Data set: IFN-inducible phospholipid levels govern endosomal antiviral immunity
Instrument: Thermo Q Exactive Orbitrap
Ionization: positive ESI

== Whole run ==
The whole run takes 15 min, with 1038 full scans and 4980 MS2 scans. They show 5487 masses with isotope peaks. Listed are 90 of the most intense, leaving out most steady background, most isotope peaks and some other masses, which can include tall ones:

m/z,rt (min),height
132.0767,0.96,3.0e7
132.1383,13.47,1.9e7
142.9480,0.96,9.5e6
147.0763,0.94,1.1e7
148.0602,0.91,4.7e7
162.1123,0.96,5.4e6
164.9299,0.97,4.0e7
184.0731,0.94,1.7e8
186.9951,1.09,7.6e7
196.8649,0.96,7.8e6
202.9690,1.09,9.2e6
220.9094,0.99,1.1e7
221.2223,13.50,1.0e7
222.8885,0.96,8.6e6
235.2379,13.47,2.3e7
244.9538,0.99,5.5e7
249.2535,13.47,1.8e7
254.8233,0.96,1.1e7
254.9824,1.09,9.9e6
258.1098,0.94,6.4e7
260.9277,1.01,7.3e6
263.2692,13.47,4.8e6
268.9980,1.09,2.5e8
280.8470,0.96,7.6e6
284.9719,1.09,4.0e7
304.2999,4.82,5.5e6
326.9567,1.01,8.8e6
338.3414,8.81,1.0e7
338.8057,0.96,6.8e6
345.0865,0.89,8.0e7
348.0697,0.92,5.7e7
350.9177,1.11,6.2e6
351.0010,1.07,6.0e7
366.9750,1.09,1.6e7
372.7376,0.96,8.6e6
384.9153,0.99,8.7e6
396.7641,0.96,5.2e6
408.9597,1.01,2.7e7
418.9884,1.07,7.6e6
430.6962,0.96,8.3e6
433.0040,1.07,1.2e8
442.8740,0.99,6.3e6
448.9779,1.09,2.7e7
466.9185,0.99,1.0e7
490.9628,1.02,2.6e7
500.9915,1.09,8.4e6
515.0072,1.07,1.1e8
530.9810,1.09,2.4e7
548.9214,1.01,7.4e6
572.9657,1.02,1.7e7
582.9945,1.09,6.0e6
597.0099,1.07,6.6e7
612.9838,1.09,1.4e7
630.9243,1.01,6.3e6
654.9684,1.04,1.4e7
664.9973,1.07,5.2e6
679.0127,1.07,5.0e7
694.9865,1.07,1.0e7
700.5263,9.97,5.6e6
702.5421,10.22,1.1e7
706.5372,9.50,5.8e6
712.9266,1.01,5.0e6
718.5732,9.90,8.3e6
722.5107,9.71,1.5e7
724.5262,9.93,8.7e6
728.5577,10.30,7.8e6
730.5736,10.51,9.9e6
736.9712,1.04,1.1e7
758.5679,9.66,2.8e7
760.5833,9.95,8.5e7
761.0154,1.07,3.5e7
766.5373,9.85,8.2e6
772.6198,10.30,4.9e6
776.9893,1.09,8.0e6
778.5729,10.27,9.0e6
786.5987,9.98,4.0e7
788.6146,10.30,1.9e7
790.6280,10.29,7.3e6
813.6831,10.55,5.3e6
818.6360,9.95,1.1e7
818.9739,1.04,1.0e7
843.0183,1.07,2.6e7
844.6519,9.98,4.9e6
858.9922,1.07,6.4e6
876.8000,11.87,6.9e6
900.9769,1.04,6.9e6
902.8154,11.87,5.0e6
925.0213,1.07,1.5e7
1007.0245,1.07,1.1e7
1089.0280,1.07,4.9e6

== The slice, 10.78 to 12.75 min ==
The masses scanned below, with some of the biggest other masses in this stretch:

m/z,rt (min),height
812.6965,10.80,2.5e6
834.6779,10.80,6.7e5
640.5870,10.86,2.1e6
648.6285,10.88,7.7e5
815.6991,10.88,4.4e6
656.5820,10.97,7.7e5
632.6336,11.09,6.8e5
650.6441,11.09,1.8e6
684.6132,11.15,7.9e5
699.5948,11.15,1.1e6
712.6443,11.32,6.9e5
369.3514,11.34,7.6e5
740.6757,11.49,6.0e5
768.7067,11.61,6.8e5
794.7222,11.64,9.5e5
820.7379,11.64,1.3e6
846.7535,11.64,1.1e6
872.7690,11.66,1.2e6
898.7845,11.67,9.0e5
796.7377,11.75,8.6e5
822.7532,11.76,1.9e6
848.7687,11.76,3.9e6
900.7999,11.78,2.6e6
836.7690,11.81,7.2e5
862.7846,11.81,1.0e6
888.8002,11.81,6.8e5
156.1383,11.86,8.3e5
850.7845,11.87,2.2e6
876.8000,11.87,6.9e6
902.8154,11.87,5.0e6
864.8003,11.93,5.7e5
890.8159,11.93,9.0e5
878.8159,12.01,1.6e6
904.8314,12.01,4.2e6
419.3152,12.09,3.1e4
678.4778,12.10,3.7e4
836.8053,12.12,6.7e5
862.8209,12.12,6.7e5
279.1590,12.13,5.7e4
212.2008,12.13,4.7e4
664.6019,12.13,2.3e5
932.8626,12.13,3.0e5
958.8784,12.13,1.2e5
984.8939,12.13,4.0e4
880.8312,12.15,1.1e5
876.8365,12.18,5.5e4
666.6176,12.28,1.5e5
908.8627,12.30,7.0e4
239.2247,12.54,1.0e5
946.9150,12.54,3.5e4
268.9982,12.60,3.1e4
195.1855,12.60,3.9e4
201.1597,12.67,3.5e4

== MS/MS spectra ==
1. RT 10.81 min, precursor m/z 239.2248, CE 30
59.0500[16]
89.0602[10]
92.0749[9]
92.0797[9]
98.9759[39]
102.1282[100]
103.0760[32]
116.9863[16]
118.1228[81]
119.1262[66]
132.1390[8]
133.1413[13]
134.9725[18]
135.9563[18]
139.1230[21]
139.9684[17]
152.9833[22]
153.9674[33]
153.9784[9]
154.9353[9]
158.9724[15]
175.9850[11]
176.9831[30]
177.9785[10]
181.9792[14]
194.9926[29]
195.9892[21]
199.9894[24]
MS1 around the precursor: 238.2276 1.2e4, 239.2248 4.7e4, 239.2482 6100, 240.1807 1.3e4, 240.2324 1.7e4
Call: Low-mass fragments fit 139.1230 C8H15N2+, 102.1282 C6H16N+. No confident formula. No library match.

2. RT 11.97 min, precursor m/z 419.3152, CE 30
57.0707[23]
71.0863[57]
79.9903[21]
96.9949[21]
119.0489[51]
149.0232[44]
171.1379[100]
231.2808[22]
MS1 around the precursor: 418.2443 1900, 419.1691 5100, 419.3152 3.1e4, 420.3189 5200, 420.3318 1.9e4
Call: C26H43O4+; most likely C26H42O4 as [M+H]+. No structure assigned. Likely class: Benzene and substituted derivatives.
Ranked candidates for C26H42O4 [M+H]+: Diisononyl phthalate, CC(C)CCCCCCOC(=O)c1ccccc1C(=O)OCCCCCCC(C)C: 0.25 | Octyl decyl phthalate, CCCCCCCCCCOC(=O)c1ccccc1C(=O)OCCCCCCCC: 0.14 | Maxacalcitol, C=C1C(=CC=C2CCCC3(C)C2CCC3C(C)OCCC(C)(C)O)CC(O)CC1O: 0.11 | Dinonyl phthalate, CCCCCCCCCOC(=O)c1ccccc1C(=O)OCCCCCCCCC: 0.07 | Bis(3,5,5-trimethylhexyl) phthalate, CC(CCOC(=O)c1ccccc1C(=O)OCCC(C)CC(C)(C)C)CC(C)(C)C: 0.03 | other: 0.40
Peak assignments: 57.0707 = C4H9+ | 71.0863 = C5H11+ | 79.9903 = C4O2+• | 119.0489 = C8H7O+ | 149.0232 = C8H5O3+ | 171.1379 = C10H19O2+

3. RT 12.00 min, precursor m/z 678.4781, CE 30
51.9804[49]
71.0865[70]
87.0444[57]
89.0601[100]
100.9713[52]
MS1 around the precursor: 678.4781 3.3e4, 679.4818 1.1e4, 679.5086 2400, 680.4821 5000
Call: C35H68NO11+; most likely C35H64O11 as [M+NH4]+. No structure assigned.
Ranked candidates for C35H64O11 [M+NH4]+: CCCCCCCCCc1ccc(OCCOCCOCCOCCOCCOCCOCCOCCOCCOCCO)cc1: 0.48 | CCCCCCCCCc1ccccc1OCCOCCOCCOCCOCCOCCOCCOCCOCCOCCO: 0.04 | other: 0.48
Peak assignments: 71.0865 = C5H11+ | 87.0444 = C4H7O2+ | 89.0601 = C4H9O2+

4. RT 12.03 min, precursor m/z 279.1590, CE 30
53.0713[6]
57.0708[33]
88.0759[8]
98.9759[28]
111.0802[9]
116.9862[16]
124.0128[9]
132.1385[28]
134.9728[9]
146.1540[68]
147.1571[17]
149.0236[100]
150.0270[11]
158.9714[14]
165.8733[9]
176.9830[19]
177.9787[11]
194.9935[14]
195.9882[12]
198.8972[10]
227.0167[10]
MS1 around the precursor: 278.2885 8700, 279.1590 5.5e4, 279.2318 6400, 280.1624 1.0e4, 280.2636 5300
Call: Tentatively Dibutyl phthalate, CCCCOC(=O)c1ccccc1C(=O)OCCCC or a related isomer (C16H22O4, [M+H]+). Much of the strong signal is not assigned to this ion.

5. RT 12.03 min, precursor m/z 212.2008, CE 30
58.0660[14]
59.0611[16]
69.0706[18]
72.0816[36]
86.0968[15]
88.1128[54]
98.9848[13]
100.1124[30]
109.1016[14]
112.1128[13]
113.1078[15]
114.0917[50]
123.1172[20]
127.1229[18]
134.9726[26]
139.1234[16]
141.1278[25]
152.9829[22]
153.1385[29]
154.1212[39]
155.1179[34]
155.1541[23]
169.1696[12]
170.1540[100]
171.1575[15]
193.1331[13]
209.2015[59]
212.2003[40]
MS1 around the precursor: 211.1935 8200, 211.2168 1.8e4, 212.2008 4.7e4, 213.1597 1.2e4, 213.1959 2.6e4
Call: C13H26NO+; most likely C13H25NO as [M+H]+. No structure assigned.
Peak assignments: 58.0660 = C3H8N+ (C10H18O lost) | 69.0706 = C5H9+ (C8H17NO lost) | 72.0816 = C4H10N+ (C9H16O lost) | 86.0968 = C5H12N+ (C8H14O lost) | 88.1128 = C5H14N+ (C8H12O lost) | 100.1124 = C6H14N+ (C7H12O lost) | 109.1016 = C8H13+ (C5H13NO lost) | 112.1128 = C7H14N+ (C6H12O lost) | 114.0917 = C6H12NO+ (C7H14 lost) | 123.1172 = C9H15+ (C4H11NO lost) | 141.1278 = C9H17O+ (C4H9N lost) | 170.1540 = C10H20NO+ (C3H6 lost) | 212.2003 = C13H26NO+ (precursor)

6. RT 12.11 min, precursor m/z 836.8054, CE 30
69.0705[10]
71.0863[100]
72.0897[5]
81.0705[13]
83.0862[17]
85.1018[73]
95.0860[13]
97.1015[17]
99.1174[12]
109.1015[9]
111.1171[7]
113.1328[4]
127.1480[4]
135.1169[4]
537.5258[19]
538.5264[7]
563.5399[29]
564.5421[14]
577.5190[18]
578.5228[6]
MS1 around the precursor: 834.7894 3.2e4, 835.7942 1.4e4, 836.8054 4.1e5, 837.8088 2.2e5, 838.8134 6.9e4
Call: C53H106NO5+; most likely C53H102O5 as [M+NH4]+. No structure assigned. Likely class: Glycerolipids.
Peak assignments: 69.0705 = C5H9+ | 71.0863 = C5H11+ | 81.0705 = C6H9+ | 83.0862 = C6H11+ | 85.1018 = C6H13+ | 95.0860 = C7H11+ | 97.1015 = C7H13+ | 99.1174 = C7H15+ | 109.1015 = C8H13+ | 111.1171 = C8H15+ | 113.1328 = C8H17+ | 127.1480 = C9H19+ | 135.1169 = C10H15+ | 537.5258 = C35H69O3+ | 563.5399 = C37H71O3+

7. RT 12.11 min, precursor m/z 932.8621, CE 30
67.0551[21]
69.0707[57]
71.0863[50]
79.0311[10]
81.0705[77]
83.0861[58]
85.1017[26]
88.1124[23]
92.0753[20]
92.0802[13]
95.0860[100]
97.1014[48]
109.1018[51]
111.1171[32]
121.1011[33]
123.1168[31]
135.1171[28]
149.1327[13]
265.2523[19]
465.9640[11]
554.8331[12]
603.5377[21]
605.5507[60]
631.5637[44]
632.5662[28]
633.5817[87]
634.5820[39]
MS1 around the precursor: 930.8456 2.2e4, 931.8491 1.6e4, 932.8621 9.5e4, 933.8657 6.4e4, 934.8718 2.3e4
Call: The ion is C59H114NO6+. Likely class: Glycerolipids.
Peak assignments: 67.0551 = C5H7+ | 69.0707 = C5H9+ | 71.0863 = C5H11+ | 81.0705 = C6H9+ | 83.0861 = C6H11+ | 85.1017 = C6H13+ | 95.0860 = C7H11+ | 97.1014 = C7H13+ | 109.1018 = C8H13+ | 111.1171 = C8H15+ | 121.1011 = C9H13+ | 123.1168 = C9H15+ | 135.1171 = C10H15+ | 149.1327 = C11H17+ | 603.5377 = C39H71O4+ | 605.5507 = C39H73O4+

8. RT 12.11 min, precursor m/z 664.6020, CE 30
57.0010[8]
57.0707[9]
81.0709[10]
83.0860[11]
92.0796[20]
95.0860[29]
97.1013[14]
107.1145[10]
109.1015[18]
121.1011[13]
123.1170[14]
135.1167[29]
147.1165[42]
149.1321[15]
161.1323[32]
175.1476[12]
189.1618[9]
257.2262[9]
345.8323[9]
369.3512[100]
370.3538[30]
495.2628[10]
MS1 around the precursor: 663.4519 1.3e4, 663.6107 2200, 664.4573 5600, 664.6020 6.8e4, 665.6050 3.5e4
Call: cholesteryl ester; CE 18:3; C45H74O2; [M+NH4]+.
Peak assignments: 57.0707 = C4H9+ | 81.0709 = C6H9+ | 83.0860 = C6H11+ | 95.0860 = C7H11+ | 97.1013 = C7H13+ | 109.1015 = C8H13+ | 121.1011 = C9H13+ | 123.1170 = C9H15+ | 135.1167 = C10H15+ | 147.1165 = C11H15+ | 149.1321 = C11H17+ | 161.1323 = C12H17+

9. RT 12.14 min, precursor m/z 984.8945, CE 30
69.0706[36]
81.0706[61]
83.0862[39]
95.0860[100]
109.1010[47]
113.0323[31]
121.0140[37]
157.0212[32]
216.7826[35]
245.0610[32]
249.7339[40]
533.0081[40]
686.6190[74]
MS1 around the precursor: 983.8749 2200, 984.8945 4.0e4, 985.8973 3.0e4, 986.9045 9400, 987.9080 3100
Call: Best ion formula, uncertain: C63H118NO6+.
Peak assignments: 69.0706 = C5H9+ | 81.0706 = C6H9+ | 83.0862 = C6H11+ | 95.0860 = C7H11+ | 109.1010 = C8H13+ | 121.0140 = C3H5O5+

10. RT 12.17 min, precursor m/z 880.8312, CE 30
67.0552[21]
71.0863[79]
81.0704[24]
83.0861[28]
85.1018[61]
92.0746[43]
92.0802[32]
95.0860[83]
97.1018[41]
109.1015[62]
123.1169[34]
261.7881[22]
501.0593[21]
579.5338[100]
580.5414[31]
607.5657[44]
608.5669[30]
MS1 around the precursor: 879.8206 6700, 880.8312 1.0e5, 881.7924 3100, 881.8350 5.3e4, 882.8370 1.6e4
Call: triacylglycerol; TG 52:0; C55H106O6; [M+NH4]+. Sum composition; the individual chains are not resolved.
Peak assignments: 67.0552 = C5H7+ | 71.0863 = C5H11+ | 81.0704 = C6H9+ | 83.0861 = C6H11+ | 85.1018 = C6H13+ | 95.0860 = C7H11+ | 97.1018 = C7H13+ | 109.1015 = C8H13+ | 123.1169 = C9H15+

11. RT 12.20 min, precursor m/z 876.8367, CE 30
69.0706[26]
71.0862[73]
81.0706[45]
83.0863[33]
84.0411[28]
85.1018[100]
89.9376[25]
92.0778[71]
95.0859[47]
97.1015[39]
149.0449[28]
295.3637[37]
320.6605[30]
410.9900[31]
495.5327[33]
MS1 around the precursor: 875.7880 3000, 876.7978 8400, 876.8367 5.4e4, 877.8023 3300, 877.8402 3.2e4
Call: Best ion formula, uncertain: C56H110NO5+.
Peak assignments: 69.0706 = C5H9+ | 71.0862 = C5H11+ | 81.0706 = C6H9+ | 83.0863 = C6H11+ | 85.1018 = C6H13+ | 95.0859 = C7H11+ | 97.1015 = C7H13+ | 149.0449 = C5H9O5+

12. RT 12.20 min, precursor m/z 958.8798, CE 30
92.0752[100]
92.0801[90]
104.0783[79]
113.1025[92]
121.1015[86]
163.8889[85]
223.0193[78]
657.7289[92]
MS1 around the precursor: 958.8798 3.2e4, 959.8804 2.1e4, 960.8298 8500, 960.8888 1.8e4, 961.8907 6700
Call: Best ion formula, uncertain: C61H116NO6+. Much of the strong signal is not assigned to this ion.

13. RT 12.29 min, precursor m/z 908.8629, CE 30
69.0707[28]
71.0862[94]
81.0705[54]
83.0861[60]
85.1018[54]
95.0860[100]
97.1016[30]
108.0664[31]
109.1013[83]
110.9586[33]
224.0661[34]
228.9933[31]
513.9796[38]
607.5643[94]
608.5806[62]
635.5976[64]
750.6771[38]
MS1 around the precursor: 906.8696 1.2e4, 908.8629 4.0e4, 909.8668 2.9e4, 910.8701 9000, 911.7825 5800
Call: The ion is C57H114NO6+. Likely class: Glycerolipids.
Peak assignments: 69.0707 = C5H9+ | 71.0862 = C5H11+ | 81.0705 = C6H9+ | 83.0861 = C6H11+ | 85.1018 = C6H13+ | 95.0860 = C7H11+ | 97.1016 = C7H13+ | 109.1013 = C8H13+ | 635.5976 = C41H79O4+

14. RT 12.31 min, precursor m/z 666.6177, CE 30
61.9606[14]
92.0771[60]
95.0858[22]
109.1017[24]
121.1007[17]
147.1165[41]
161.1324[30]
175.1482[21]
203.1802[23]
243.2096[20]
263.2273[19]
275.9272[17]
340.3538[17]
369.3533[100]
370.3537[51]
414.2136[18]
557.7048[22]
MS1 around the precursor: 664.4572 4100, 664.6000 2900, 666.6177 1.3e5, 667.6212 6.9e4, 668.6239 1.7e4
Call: CE 18:2, C45H76O2, [M+NH4]+; cholesteryl ester by its class-specific fragments.
Peak assignments: 95.0858 = C7H11+ | 109.1017 = C8H13+ | 121.1007 = C9H13+ | 147.1165 = C11H15+ | 161.1324 = C12H17+ | 175.1482 = C13H19+ | 203.1802 = C15H23+ | 369.3533 = C27H45+

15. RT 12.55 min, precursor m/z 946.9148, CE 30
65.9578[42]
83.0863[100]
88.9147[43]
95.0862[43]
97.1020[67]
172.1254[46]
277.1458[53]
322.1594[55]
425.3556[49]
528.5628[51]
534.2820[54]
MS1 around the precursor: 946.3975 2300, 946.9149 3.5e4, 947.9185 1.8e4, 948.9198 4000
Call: C61H120NO5+; most likely C61H116O5 as [M+NH4]+. No structure assigned.

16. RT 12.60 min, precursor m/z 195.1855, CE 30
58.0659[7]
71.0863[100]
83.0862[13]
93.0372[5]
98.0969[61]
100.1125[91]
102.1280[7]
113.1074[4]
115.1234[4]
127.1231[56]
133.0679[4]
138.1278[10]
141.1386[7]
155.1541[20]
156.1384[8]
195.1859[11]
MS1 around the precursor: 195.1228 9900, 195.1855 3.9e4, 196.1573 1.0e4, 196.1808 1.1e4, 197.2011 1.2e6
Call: The ion is C12H23N2+.
Peak assignments: 58.0659 = C3H8N+ (C9H15N lost) | 71.0863 = C5H11+ (C7H12N2 lost) | 83.0862 = C6H11+ (C6H12N2 lost) | 98.0969 = C6H12N+ (C6H11N lost) | 100.1125 = C6H14N+ (C6H9N lost) | 102.1280 = C6H16N+ (C6H7N lost) | 113.1074 = C6H13N2+ (C6H10 lost) | 115.1234 = C6H15N2+ (C6H8 lost) | 127.1231 = C7H15N2+ (C5H8 lost) | 138.1278 = C9H16N+ (C3H7N lost) | 141.1386 = C8H17N2+ (C4H6 lost) | 155.1541 = C9H19N2+ (C3H4 lost) | 195.1859 = C12H23N2+ (precursor)

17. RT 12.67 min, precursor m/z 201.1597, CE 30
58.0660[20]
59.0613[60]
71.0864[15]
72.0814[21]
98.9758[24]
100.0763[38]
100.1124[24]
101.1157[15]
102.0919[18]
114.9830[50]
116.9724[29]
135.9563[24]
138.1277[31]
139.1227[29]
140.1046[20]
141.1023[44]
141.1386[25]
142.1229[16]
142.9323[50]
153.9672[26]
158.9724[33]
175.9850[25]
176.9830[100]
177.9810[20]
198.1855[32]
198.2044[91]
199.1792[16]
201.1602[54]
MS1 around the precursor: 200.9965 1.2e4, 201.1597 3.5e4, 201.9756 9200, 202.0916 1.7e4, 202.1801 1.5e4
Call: Losses from the precursor: C2H4O2 to 141.1386. Low-mass fragments fit 142.1229 C8H16NO+, 141.1386 C8H17N2+, 141.1023 C7H13N2O+, 138.1277 C9H16N+, 102.0919 C5H12NO+, 100.1124 C6H14N+, 100.0763 C5H10NO+, 72.0814 C4H10N+. No confident formula. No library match.

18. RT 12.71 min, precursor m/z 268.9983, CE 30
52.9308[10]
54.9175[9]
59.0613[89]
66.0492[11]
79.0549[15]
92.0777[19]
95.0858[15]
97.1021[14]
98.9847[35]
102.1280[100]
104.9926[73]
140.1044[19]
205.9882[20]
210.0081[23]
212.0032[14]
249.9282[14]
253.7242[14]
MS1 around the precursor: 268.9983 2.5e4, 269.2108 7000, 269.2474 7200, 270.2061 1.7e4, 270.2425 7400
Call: Likely salt cluster ion: C6H9O6Na4+. A better scan would help confirm this.

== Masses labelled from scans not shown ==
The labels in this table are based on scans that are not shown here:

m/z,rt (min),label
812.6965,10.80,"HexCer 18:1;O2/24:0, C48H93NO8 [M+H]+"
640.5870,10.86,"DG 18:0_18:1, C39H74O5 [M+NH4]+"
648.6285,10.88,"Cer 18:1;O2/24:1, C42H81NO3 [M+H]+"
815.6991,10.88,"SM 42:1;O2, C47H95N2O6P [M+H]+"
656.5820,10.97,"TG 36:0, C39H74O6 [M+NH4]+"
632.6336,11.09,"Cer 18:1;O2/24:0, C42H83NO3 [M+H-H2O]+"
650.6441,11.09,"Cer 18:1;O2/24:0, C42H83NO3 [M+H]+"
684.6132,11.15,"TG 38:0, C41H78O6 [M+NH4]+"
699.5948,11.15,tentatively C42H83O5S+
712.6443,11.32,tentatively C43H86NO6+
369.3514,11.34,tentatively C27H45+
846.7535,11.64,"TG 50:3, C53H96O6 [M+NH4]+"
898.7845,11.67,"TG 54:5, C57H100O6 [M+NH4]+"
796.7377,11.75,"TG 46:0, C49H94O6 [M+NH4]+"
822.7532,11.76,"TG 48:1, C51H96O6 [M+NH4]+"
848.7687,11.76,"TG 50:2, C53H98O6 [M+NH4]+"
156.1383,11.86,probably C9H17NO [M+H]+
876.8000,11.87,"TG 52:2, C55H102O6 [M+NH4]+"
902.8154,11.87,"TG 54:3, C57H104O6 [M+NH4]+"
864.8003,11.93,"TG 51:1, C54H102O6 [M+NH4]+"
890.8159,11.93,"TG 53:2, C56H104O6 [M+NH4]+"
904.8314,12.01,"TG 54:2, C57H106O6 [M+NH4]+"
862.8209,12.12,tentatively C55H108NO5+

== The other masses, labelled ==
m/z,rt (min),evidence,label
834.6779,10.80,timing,probably [M+Na]+ of the molecule that gives 812.6965 (HexCer 18:1;O2/24:0)
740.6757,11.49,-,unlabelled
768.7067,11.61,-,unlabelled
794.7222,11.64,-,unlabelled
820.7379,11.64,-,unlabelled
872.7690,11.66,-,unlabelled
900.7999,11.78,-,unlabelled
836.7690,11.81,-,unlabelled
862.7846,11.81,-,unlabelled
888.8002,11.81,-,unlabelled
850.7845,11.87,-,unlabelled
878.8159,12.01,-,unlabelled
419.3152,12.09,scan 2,probably C26H42O4 [M+H]+
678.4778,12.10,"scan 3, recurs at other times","probably C35H64O11 [M+NH4]+ (perhaps background, or a peak's tail)"
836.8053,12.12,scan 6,probably C53H102O5 [M+NH4]+
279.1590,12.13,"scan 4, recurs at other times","tentatively Dibutyl phthalate or an isomer, C16H22O4 [M+H]+ (the spectrum may be mixed), usually a lab contaminant (perhaps background, or a peak's tail)"
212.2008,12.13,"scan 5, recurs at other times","probably C13H25NO [M+H]+ (perhaps background, or a peak's tail)"
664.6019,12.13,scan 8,"CE 18:3, C45H74O2 [M+NH4]+"
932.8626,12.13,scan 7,C59H114NO6+
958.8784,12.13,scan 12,tentatively C61H116NO6+ (the spectrum may be mixed)
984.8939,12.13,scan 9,tentatively C63H118NO6+
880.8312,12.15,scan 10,"TG 52:0, C55H106O6 [M+NH4]+"
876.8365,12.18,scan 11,tentatively C56H110NO5+
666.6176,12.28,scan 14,"CE 18:2, C45H76O2 [M+NH4]+"
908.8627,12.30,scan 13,C57H114NO6+
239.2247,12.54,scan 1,unlabelled
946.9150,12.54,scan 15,probably C61H116O5 [M+NH4]+
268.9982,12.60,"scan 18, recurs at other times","probably a salt cluster ion (perhaps background, or a peak's tail)"
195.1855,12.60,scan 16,C12H23N2+
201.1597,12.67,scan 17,unlabelled

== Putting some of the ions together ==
- At 10.80 min, 2 masses probably come from one molecule, HexCer 18:1;O2/24:0 (C48H93NO8): 812.6965 [M+H]+ and 834.6779 [M+Na]+.